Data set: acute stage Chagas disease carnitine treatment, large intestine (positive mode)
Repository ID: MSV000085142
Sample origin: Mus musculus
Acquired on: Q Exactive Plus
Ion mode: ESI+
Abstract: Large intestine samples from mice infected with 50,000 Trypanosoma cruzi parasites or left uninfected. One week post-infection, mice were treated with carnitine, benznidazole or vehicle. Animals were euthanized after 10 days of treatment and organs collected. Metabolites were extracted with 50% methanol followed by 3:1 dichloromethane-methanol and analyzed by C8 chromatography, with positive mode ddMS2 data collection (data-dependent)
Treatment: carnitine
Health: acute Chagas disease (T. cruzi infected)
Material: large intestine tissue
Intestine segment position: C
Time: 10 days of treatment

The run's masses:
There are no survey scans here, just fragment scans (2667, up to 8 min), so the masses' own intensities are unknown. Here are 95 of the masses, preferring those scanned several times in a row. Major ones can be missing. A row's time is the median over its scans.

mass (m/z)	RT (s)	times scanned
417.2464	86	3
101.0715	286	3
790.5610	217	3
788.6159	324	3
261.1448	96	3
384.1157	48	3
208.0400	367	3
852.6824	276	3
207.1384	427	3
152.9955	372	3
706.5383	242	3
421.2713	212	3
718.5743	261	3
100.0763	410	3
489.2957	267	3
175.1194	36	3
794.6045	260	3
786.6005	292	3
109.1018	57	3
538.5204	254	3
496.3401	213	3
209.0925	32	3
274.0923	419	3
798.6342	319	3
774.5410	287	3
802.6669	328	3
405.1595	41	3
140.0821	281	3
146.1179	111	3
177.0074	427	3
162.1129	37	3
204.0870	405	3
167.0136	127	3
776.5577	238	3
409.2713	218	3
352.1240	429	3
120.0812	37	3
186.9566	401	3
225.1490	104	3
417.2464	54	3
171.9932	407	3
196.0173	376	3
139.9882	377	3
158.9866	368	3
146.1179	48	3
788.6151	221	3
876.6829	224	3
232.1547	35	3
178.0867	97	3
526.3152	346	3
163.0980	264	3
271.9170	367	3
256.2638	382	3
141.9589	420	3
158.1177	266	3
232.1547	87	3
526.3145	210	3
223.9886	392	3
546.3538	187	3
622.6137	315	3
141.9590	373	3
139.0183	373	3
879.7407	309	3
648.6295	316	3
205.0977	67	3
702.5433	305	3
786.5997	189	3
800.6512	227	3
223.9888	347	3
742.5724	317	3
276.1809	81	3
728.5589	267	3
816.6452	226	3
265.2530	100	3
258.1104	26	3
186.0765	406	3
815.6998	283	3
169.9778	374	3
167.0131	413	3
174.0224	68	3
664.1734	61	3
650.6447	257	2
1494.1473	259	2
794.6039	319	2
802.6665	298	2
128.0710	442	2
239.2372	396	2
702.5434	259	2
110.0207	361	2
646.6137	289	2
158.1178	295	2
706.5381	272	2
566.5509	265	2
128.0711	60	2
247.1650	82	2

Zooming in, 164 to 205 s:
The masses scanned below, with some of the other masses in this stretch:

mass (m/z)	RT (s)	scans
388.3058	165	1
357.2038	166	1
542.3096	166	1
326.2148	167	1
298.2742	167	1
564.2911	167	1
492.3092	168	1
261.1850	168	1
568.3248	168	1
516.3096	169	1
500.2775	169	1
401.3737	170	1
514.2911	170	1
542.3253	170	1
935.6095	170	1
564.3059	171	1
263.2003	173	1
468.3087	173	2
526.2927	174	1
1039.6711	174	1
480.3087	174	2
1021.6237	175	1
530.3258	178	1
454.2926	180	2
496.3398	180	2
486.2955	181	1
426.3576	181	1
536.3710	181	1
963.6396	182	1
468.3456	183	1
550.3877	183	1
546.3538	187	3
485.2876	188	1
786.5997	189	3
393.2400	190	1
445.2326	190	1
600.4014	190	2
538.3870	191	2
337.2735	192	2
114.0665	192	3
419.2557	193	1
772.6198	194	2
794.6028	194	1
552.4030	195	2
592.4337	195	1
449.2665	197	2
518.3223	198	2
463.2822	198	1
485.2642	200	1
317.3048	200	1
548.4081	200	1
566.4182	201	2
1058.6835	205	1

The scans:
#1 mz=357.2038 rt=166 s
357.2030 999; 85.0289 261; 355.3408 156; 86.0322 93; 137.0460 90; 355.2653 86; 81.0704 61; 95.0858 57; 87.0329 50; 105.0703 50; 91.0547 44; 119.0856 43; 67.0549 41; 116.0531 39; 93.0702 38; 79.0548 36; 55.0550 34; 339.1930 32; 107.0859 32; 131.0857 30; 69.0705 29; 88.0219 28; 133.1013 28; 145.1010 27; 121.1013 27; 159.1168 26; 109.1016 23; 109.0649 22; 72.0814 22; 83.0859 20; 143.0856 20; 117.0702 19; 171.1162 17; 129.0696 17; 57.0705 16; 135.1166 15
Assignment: The ion is C20H30NaO4+. This ion alone may not settle the call.
Peak assignments:
55.0550 C4H7+
57.0705 C4H9+
67.0549 C5H7+
69.0705 C5H9+
79.0548 C6H7+
81.0704 C6H9+
83.0859 C6H11+
85.0289 C4H5O2+
91.0547 C7H7+
93.0702 C7H9+
95.0858 C7H11+
105.0703 C8H9+
107.0859 C8H11+
109.0649 C7H9O+
109.1016 C8H13+
117.0702 C9H9+
119.0856 C9H11+
121.1013 C9H13+
129.0696 C10H9+
131.0857 C10H11+
133.1013 C10H13+
135.1166 C10H15+
143.0856 C11H11+
145.1010 C11H13+
159.1168 C12H15+
339.1930 C20H28NaO3+
357.2030 C20H30NaO4+ precursor

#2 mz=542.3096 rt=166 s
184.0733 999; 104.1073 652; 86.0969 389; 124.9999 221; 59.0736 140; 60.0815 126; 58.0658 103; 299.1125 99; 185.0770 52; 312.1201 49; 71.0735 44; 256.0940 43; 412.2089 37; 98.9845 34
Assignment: A weak lead: PC 16:0;O2, C24H48NO10P, [M+H]+.
Peak assignments:
58.0658 C3H8N+
60.0815 C3H10N+
86.0969 C5H12N+
104.1073 C5H14NO+
124.9999 C2H6O4P+
184.0733 C5H15NO4P+
256.0940 C8H19NO6P+
312.1201 C11H23NO7P+

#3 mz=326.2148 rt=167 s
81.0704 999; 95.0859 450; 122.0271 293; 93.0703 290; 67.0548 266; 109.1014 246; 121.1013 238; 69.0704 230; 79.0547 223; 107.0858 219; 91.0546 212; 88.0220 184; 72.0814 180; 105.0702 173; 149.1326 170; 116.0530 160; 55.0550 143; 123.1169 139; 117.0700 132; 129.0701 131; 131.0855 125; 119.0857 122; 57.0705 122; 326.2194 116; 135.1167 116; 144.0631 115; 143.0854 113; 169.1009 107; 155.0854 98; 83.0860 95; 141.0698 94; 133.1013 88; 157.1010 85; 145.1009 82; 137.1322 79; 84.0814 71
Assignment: [M+H]+ of C18H31NO2S; best candidate, uncertain: S-farnesylcysteine, CC(C)=CCCC(C)=CCCC(C)=CCSCC(N)C(=O)O. Likely class: Prenol lipids.
Possible structures for C18H31NO2S [M+H]+ (probability):
S-farnesylcysteine, CC(C)=CCCC(C)=CCCC(C)=CCSCC(N)C(=O)O 0.65
CC(C)=CCCC(C)=CCCC(C)=CCNC(CS)C(=O)O 0.08
not listed 0.27
Peak assignments:
55.0550 C4H7+
57.0705 C4H9+
67.0548 C5H7+
69.0704 C5H9+
72.0814 C4H10N+
79.0547 C6H7+
81.0704 C6H9+
83.0860 C6H11+
84.0814 C5H10N+
88.0220 C3H6NS+
91.0546 C7H7+
93.0703 C7H9+
95.0859 C7H11+
105.0702 C8H9+
107.0858 C8H11+
109.1014 C8H13+
116.0530 C5H10NS+
117.0700 C9H9+
119.0857 C9H11+
121.1013 C9H13+
122.0271 C3H8NO2S+
123.1169 C9H15+
129.0701 C10H9+
131.0855 C10H11+
133.1013 C10H13+
135.1167 C10H15+
137.1322 C10H17+
141.0698 C11H9+
143.0854 C11H11+
145.1009 C11H13+
149.1326 C11H17+
155.0854 C12H11+
157.1010 C12H13+
169.1009 C13H13+
326.2194 C18H32NO2S+ precursor

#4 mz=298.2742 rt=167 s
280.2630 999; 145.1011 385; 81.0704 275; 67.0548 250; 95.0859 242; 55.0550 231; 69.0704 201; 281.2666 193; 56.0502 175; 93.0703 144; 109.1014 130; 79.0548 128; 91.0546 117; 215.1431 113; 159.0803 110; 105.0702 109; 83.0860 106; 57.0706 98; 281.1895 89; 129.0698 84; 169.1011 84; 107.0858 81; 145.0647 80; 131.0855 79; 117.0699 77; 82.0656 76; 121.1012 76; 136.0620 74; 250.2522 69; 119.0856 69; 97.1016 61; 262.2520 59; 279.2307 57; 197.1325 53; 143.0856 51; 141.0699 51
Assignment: A weak lead: SPB 18:2;O2, C18H35NO2, [M+H]+.
Peak assignments:
55.0550 C4H7+
56.0502 C3H6N+
57.0706 C4H9+
67.0548 C5H7+
69.0704 C5H9+
79.0548 C6H7+
81.0704 C6H9+
82.0656 C5H8N+
83.0860 C6H11+
91.0546 C7H7+
93.0703 C7H9+
95.0859 C7H11+
97.1016 C7H13+
105.0702 C8H9+
107.0858 C8H11+
109.1014 C8H13+
117.0699 C9H9+
119.0856 C9H11+
121.1012 C9H13+
131.0855 C10H11+
145.1011 C11H13+
280.2630 C18H34NO+

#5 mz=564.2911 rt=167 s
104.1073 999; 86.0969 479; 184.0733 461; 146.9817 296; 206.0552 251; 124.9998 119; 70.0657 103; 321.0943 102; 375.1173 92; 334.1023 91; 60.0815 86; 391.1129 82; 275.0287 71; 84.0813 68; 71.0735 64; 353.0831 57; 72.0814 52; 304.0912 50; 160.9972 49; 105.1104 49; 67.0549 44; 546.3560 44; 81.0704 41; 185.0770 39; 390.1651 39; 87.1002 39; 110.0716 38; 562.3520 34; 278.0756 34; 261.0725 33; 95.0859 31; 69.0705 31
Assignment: Comes out with scan 2, and together they fit one molecule, C24H48NO10P, as [M+H]+ there and [M+Na]+ here. So this ion is probably C24H48NNaO10P+.
Peak assignments:
60.0815 C3H10N+
67.0549 C5H7+
70.0657 C4H8N+
72.0814 C4H10N+
81.0704 C6H9+
84.0813 C5H10N+
86.0969 C5H12N+
104.1073 C5H14NO+
146.9817 C2H5NaO4P+
160.9972 C3H7NaO4P+
206.0552 C5H14NNaO4P+
275.0287 C8H13NaO7P+
321.0943 C9H22O10P+
334.1023 C11H22NNaO7P+
375.1173 C14H25NaO8P+
391.1129 C14H25NaO9P+

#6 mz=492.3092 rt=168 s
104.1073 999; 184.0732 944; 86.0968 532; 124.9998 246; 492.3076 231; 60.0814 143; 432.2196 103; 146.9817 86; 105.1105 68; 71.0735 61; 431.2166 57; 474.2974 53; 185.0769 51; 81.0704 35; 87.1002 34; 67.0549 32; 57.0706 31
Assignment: A weak lead: LPC 16:2, C24H46NO7P, [M+H]+.
Peak assignments:
60.0814 C3H10N+
86.0968 C5H12N+
104.1073 C5H14NO+
124.9998 C2H6O4P+
184.0732 C5H15NO4P+
474.2974 C24H45NO6P+
492.3076 C24H47NO7P+ precursor

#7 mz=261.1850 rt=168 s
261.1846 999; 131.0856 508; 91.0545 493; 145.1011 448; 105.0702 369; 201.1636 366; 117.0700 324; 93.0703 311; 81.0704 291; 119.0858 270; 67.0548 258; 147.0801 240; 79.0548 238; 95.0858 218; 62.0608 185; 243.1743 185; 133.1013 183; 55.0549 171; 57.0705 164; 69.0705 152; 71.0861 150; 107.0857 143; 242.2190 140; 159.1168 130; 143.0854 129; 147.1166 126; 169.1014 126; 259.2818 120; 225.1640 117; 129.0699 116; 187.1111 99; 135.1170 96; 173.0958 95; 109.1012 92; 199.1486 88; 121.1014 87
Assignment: Precursor loses H2O to 243.1743, 2 H2O to 225.1640, C2H4O2 to 201.1636. Low-mass fragments fit 159.1168 C12H15+, 147.1166 C11H15+, 145.1011 C11H13+, 143.0854 C11H11+, 135.1170 C10H15+, 133.1013 C10H13+, 131.0856 C10H11+, 129.0699 C10H9+, 121.1014 C9H13+, 119.0858 C9H11+, 117.0700 C9H9+, 109.1012 C8H13+, 107.0857 C8H11+, 105.0702 C8H9+, 95.0858 C7H11+, 93.0703 C7H9+, 91.0545 C7H7+, 81.0704 C6H9+, 79.0548 C6H7+, 71.0861 C5H11+, 69.0705 C5H9+, 67.0548 C5H7+, 57.0705 C4H9+, 55.0549 C4H7+. Formula: undetermined. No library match.

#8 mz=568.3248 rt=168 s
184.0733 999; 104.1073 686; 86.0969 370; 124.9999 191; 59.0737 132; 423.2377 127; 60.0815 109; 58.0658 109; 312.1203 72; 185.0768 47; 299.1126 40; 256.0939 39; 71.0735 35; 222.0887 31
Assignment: A weak lead: PC 18:1;O2, C26H50NO10P, [M+H]+.
Peak assignments:
58.0658 C3H8N+
60.0815 C3H10N+
86.0969 C5H12N+
104.1073 C5H14NO+
124.9999 C2H6O4P+
184.0733 C5H15NO4P+
299.1126 C14H19O7+
312.1203 C11H23NO7P+
423.2377 C23H35O7+

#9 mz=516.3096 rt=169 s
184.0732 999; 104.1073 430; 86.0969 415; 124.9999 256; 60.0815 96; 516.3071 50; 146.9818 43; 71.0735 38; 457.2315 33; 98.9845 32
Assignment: A weak lead: LPC 18:4, C26H46NO7P, [M+H]+.
Peak assignments:
60.0815 C3H10N+
86.0969 C5H12N+
104.1073 C5H14NO+
124.9999 C2H6O4P+
184.0732 C5H15NO4P+
516.3071 C26H47NO7P+ precursor

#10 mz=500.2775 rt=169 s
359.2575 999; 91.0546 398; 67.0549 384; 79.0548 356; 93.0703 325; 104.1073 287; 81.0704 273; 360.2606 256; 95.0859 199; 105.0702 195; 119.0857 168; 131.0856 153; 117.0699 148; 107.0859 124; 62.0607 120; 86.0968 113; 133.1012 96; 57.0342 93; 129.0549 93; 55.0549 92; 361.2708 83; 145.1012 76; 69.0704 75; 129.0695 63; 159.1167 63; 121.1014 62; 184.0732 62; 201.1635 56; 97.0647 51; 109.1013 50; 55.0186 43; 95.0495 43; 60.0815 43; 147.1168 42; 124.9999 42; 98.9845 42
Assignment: The ion is C25H43NO7P+.
Peak assignments:
55.0186 C3H3O+
55.0549 C4H7+
57.0342 C3H5O+
60.0815 C3H10N+
62.0607 C2H8NO+
67.0549 C5H7+
69.0704 C5H9+
79.0548 C6H7+
81.0704 C6H9+
86.0968 C5H12N+
91.0546 C7H7+
93.0703 C7H9+
95.0495 C6H7O+
95.0859 C7H11+
97.0647 C6H9O+
98.9845 H4O4P+
104.1073 C5H14NO+
105.0702 C8H9+
107.0859 C8H11+
109.1013 C8H13+
117.0699 C9H9+
119.0857 C9H11+
121.1014 C9H13+
124.9999 C2H6O4P+
129.0549 C6H9O3+
129.0695 C10H9+
131.0856 C10H11+
133.1012 C10H13+
145.1012 C11H13+
147.1168 C11H15+
159.1167 C12H15+
184.0732 C5H15NO4P+
201.1635 C15H21+
359.2575 C23H35O3+

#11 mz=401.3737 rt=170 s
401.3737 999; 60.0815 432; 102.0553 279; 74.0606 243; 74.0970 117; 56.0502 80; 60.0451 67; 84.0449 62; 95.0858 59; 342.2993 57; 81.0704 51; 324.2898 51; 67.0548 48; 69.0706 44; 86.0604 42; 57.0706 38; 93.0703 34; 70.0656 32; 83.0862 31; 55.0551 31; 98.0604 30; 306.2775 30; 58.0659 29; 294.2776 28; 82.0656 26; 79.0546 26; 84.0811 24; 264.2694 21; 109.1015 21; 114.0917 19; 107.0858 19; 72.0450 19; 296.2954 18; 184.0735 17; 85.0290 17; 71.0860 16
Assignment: Formula candidates: C23H49N2O3+, score 0.66. If right, neutral C23H48N2O3, [M+H]+. If C23H49N2O3+: peaks explained: 324.2898 C20H38NO2+, 296.2954 C19H38NO+, 114.0917 C6H12NO+, 109.1015 C8H13+, 107.0858 C8H11+, 102.0553 C4H8NO2+, 98.0604 C5H8NO+, 95.0858 C7H11+, 93.0703 C7H9+, 86.0604 C4H8NO+, 84.0811 C5H10N+, 84.0449 C4H6NO+, 83.0862 C6H11+, 82.0656 C5H8N+, 81.0704 C6H9+, 79.0546 C6H7+, 74.0970 C4H12N+, 74.0606 C3H8NO+, 72.0450 C3H6NO+, 70.0656 C4H8N+, 69.0706 C5H9+, 67.0548 C5H7+, 60.0815 C3H10N+, 60.0451 C2H6NO+, 58.0659 C3H8N+, 57.0706 C4H9+, 56.0502 C3H6N+, 55.0551 C4H7+. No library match.

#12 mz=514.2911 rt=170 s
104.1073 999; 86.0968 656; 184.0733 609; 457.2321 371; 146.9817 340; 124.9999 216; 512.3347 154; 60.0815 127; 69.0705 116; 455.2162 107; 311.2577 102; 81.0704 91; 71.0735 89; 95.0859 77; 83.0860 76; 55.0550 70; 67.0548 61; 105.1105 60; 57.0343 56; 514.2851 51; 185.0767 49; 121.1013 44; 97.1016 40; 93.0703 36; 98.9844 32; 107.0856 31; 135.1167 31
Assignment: Appears at about the same time as scan 6, and together they fit one molecule, C24H46NO7P, as [M+H]+ there and [M+Na]+ here. Without that clue: A weak lead: LPC 18:5, C26H44NO7P, [M+H]+. This scan alone may not settle the call.
Peak assignments:
55.0550 C4H7+
57.0343 C3H5O+
60.0815 C3H10N+
67.0548 C5H7+
69.0705 C5H9+
81.0704 C6H9+
83.0860 C6H11+
86.0968 C5H12N+
95.0859 C7H11+
97.1016 C7H13+
104.1073 C5H14NO+
121.1013 C9H13+
124.9999 C2H6O4P+
184.0733 C5H15NO4P+
311.2577 C19H35O3+

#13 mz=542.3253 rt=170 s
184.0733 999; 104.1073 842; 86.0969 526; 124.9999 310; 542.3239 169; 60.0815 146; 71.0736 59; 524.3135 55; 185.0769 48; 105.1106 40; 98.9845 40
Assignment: Lipid: LPC 20:5 (C28H48NO7P, [M+H]+). Double-bond position and branching are not determined.
Peak assignments:
60.0815 C3H10N+
86.0969 C5H12N+
98.9845 H4O4P+
104.1073 C5H14NO+
124.9999 C2H6O4P+
184.0733 C5H15NO4P+
524.3135 C28H47NO6P+
542.3239 C28H49NO7P+ precursor

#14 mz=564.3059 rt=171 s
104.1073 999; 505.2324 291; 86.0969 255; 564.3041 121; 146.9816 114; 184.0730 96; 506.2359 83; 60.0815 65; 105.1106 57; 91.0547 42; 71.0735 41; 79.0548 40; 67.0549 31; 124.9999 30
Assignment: Appears at about the same time as scan 13, and together they fit one molecule, C28H48NO7P, as [M+H]+ there and [M+Na]+ here. A weak lead: LPC 20:5, C28H48NO7P, [M+Na]+.
Peak assignments:
60.0815 C3H10N+
79.0548 C6H7+
86.0969 C5H12N+
91.0547 C7H7+
104.1073 C5H14NO+
146.9816 C2H5NaO4P+
505.2324 C25H39NaO7P+
564.3041 C28H48NNaO7P+ precursor

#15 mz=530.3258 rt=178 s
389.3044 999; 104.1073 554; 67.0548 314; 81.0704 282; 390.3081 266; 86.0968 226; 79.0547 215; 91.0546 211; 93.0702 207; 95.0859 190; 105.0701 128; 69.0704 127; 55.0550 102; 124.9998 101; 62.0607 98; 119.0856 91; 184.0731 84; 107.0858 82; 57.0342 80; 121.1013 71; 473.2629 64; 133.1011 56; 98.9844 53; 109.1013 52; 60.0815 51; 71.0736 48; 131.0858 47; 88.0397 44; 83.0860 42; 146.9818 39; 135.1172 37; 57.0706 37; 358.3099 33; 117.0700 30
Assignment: The ion is C27H49NO7P+. Likely class: Glycerophospholipids.
Peak assignments:
55.0550 C4H7+
57.0342 C3H5O+
60.0815 C3H10N+
62.0607 C2H8NO+
67.0548 C5H7+
69.0704 C5H9+
79.0547 C6H7+
81.0704 C6H9+
83.0860 C6H11+
86.0968 C5H12N+
88.0397 C3H6NO2+
91.0546 C7H7+
93.0702 C7H9+
95.0859 C7H11+
98.9844 H4O4P+
104.1073 C5H14NO+
105.0701 C8H9+
107.0858 C8H11+
109.1013 C8H13+
119.0856 C9H11+
121.1013 C9H13+
124.9998 C2H6O4P+
131.0858 C10H11+
133.1011 C10H13+
184.0731 C5H15NO4P+
389.3044 C25H41O3+

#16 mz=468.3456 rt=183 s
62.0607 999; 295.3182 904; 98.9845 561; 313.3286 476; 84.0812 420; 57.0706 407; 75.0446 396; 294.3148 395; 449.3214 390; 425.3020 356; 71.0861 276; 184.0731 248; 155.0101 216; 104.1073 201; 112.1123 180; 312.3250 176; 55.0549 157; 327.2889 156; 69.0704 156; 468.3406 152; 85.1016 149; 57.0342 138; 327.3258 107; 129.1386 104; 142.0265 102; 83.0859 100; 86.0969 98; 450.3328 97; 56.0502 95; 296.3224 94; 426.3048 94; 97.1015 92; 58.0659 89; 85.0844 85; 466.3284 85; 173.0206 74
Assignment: The ion is C23H51NO6P+. Likely class: Glycerophospholipids.
Peak assignments:
55.0549 C4H7+
56.0502 C3H6N+
57.0342 C3H5O+
57.0706 C4H9+
58.0659 C3H8N+
62.0607 C2H8NO+
69.0704 C5H9+
71.0861 C5H11+
75.0446 C3H7O2+
83.0859 C6H11+
84.0812 C5H10N+
85.1016 C6H13+
86.0969 C5H12N+
97.1015 C7H13+
98.9845 H4O4P+
104.1073 C5H14NO+
112.1123 C7H14N+
142.0265 C2H9NO4P+
155.0101 C3H8O5P+
173.0206 C3H10O6P+
184.0731 C5H15NO4P+
327.2889 C20H39O3+
327.3258 C21H43O2+
425.3020 C21H46O6P+
468.3406 C23H51NO6P+ precursor

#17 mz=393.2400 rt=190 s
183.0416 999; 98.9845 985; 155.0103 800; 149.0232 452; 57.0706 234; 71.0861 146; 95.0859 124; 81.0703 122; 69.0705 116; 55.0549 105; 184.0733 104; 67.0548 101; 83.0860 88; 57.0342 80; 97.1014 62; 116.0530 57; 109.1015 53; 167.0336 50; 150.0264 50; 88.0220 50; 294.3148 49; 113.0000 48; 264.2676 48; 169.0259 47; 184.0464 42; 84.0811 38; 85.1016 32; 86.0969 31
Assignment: Ion formula probably C19H38O6P+.
Possible structures for C19H37O6P [M+H]+ (probability):
CPA(16:0/0:0), CCCCCCCCCCCCCCCC(=O)OCC1COP(=O)(O)O1 0.10
not listed 0.90
Peak assignments:
55.0549 C4H7+
57.0342 C3H5O+
57.0706 C4H9+
67.0548 C5H7+
69.0705 C5H9+
71.0861 C5H11+
81.0703 C6H9+
83.0860 C6H11+
95.0859 C7H11+
97.1014 C7H13+
98.9845 H4O4P+
109.1015 C8H13+
113.0000 CH6O4P+
149.0232 C8H5O3+
155.0103 C3H8O5P+
169.0259 C4H10O5P+
183.0416 C5H12O5P+

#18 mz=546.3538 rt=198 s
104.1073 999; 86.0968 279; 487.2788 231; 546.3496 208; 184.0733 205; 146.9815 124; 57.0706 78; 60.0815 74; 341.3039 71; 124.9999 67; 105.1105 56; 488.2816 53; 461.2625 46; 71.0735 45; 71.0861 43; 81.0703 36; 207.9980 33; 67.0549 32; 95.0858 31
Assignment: Ion C26H54NNaO7P+, likely [M+Na]+ of C26H54NO7P; structure open. Likely class: Glycerophospholipids.
Peak assignments:
57.0706 C4H9+
60.0815 C3H10N+
71.0861 C5H11+
86.0968 C5H12N+
104.1073 C5H14NO+
146.9815 C2H5NaO4P+
487.2788 C23H45NaO7P+
546.3496 C26H54NNaO7P+ precursor

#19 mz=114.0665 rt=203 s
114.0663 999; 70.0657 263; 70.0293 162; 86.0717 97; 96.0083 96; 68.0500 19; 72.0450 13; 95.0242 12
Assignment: Ion C4H8N3O+, likely [M+H]+ of C4H7N3O; structure open.

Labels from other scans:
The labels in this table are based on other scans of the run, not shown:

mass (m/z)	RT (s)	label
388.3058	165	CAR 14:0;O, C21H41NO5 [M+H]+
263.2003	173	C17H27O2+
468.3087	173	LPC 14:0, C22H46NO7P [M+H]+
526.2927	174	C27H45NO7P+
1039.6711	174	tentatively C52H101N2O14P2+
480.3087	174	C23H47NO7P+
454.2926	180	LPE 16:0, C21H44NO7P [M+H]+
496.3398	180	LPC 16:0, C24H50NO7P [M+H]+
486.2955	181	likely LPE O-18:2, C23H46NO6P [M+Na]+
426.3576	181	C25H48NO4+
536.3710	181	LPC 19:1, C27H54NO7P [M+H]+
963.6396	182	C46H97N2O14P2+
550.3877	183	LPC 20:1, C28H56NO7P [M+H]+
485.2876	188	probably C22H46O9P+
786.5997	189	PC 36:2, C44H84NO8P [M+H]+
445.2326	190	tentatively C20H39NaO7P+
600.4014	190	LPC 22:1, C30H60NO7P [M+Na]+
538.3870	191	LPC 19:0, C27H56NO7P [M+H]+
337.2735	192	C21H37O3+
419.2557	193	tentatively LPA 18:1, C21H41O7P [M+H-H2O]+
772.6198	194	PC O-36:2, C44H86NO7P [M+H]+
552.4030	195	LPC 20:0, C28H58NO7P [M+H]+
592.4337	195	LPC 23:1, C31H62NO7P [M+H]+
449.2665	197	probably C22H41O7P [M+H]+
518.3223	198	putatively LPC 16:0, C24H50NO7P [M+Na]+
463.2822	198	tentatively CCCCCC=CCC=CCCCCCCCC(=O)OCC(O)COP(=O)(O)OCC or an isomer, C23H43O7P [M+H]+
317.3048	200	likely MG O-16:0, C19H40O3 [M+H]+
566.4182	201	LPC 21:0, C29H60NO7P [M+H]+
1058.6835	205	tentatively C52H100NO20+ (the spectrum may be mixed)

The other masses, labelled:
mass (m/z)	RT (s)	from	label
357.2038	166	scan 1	probably C20H30NaO4+
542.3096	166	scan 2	tentatively PC 16:0;O2, C24H48NO10P [M+H]+
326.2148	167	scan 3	tentatively S-farnesylcysteine, C18H31NO2S [M+H]+
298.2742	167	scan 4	tentatively SPB 18:2;O2, C18H35NO2 [M+H]+
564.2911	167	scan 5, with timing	probably [M+Na]+ of the molecule that gives 542.3096 (tentatively PC 16:0;O2)
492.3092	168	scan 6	tentatively LPC 16:2, C24H46NO7P [M+H]+
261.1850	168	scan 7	unassigned
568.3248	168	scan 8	tentatively PC 18:1;O2, C26H50NO10P [M+H]+
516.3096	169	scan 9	tentatively LPC 18:4, C26H46NO7P [M+H]+
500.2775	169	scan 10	C25H43NO7P+
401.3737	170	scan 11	unassigned
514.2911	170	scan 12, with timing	tentatively LPC 18:5, C26H44NO7P [M+H]+, though it may just be [M+Na]+ of the molecule that gives 492.3092 (tentatively LPC 16:2)
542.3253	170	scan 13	LPC 20:5, C28H48NO7P [M+H]+
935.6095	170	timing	probably [2M+H]+ of the molecule that gives 468.3087 (LPC 14:0)
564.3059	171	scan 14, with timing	probably [M+Na]+ of the molecule that gives 542.3253 (LPC 20:5)
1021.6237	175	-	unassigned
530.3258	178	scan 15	C27H49NO7P+
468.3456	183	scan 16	C23H51NO6P+
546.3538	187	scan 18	probably C26H54NO7P [M+Na]+
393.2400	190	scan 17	tentatively C19H38O6P+
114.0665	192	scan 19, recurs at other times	probably C4H7N3O [M+H]+ (perhaps background, or a peak's tail)
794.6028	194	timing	probably [M+Na]+ of the molecule that gives 772.6198 (PC O-36:2)
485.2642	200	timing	probably [M+Na]+ of the molecule that gives 463.2822 (tentatively CCCCCC=CCC=CCCCCCCCC(=O)OCC(O)COP(=O)(O)OCC or an isomer)
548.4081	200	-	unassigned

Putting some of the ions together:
- At 166 s, 2 masses probably come from one molecule, tentatively PC 16:0;O2 (C24H48NO10P): 542.3096 [M+H]+ and 564.2911 [M+Na]+.
- At 170 s, 2 masses probably come from one molecule, LPC 20:5 (C28H48NO7P): 542.3253 [M+H]+ and 564.3059 [M+Na]+.
- At 173 s, 2 masses probably come from one molecule, LPC 14:0 (C22H46NO7P): 468.3087 [M+H]+ and 935.6095 [2M+H]+.
- At 194 s, 2 masses probably come from one molecule, PC O-36:2 (C44H86NO7P): 772.6198 [M+H]+ and 794.6028 [M+Na]+.
- At 198 s, 2 masses probably come from one molecule, tentatively CCCCCC=CCC=CCCCCCCCC(=O)OCC(O)COP(=O)(O)OCC or an isomer (C23H43O7P): 463.2822 [M+H]+ and 485.2642 [M+Na]+.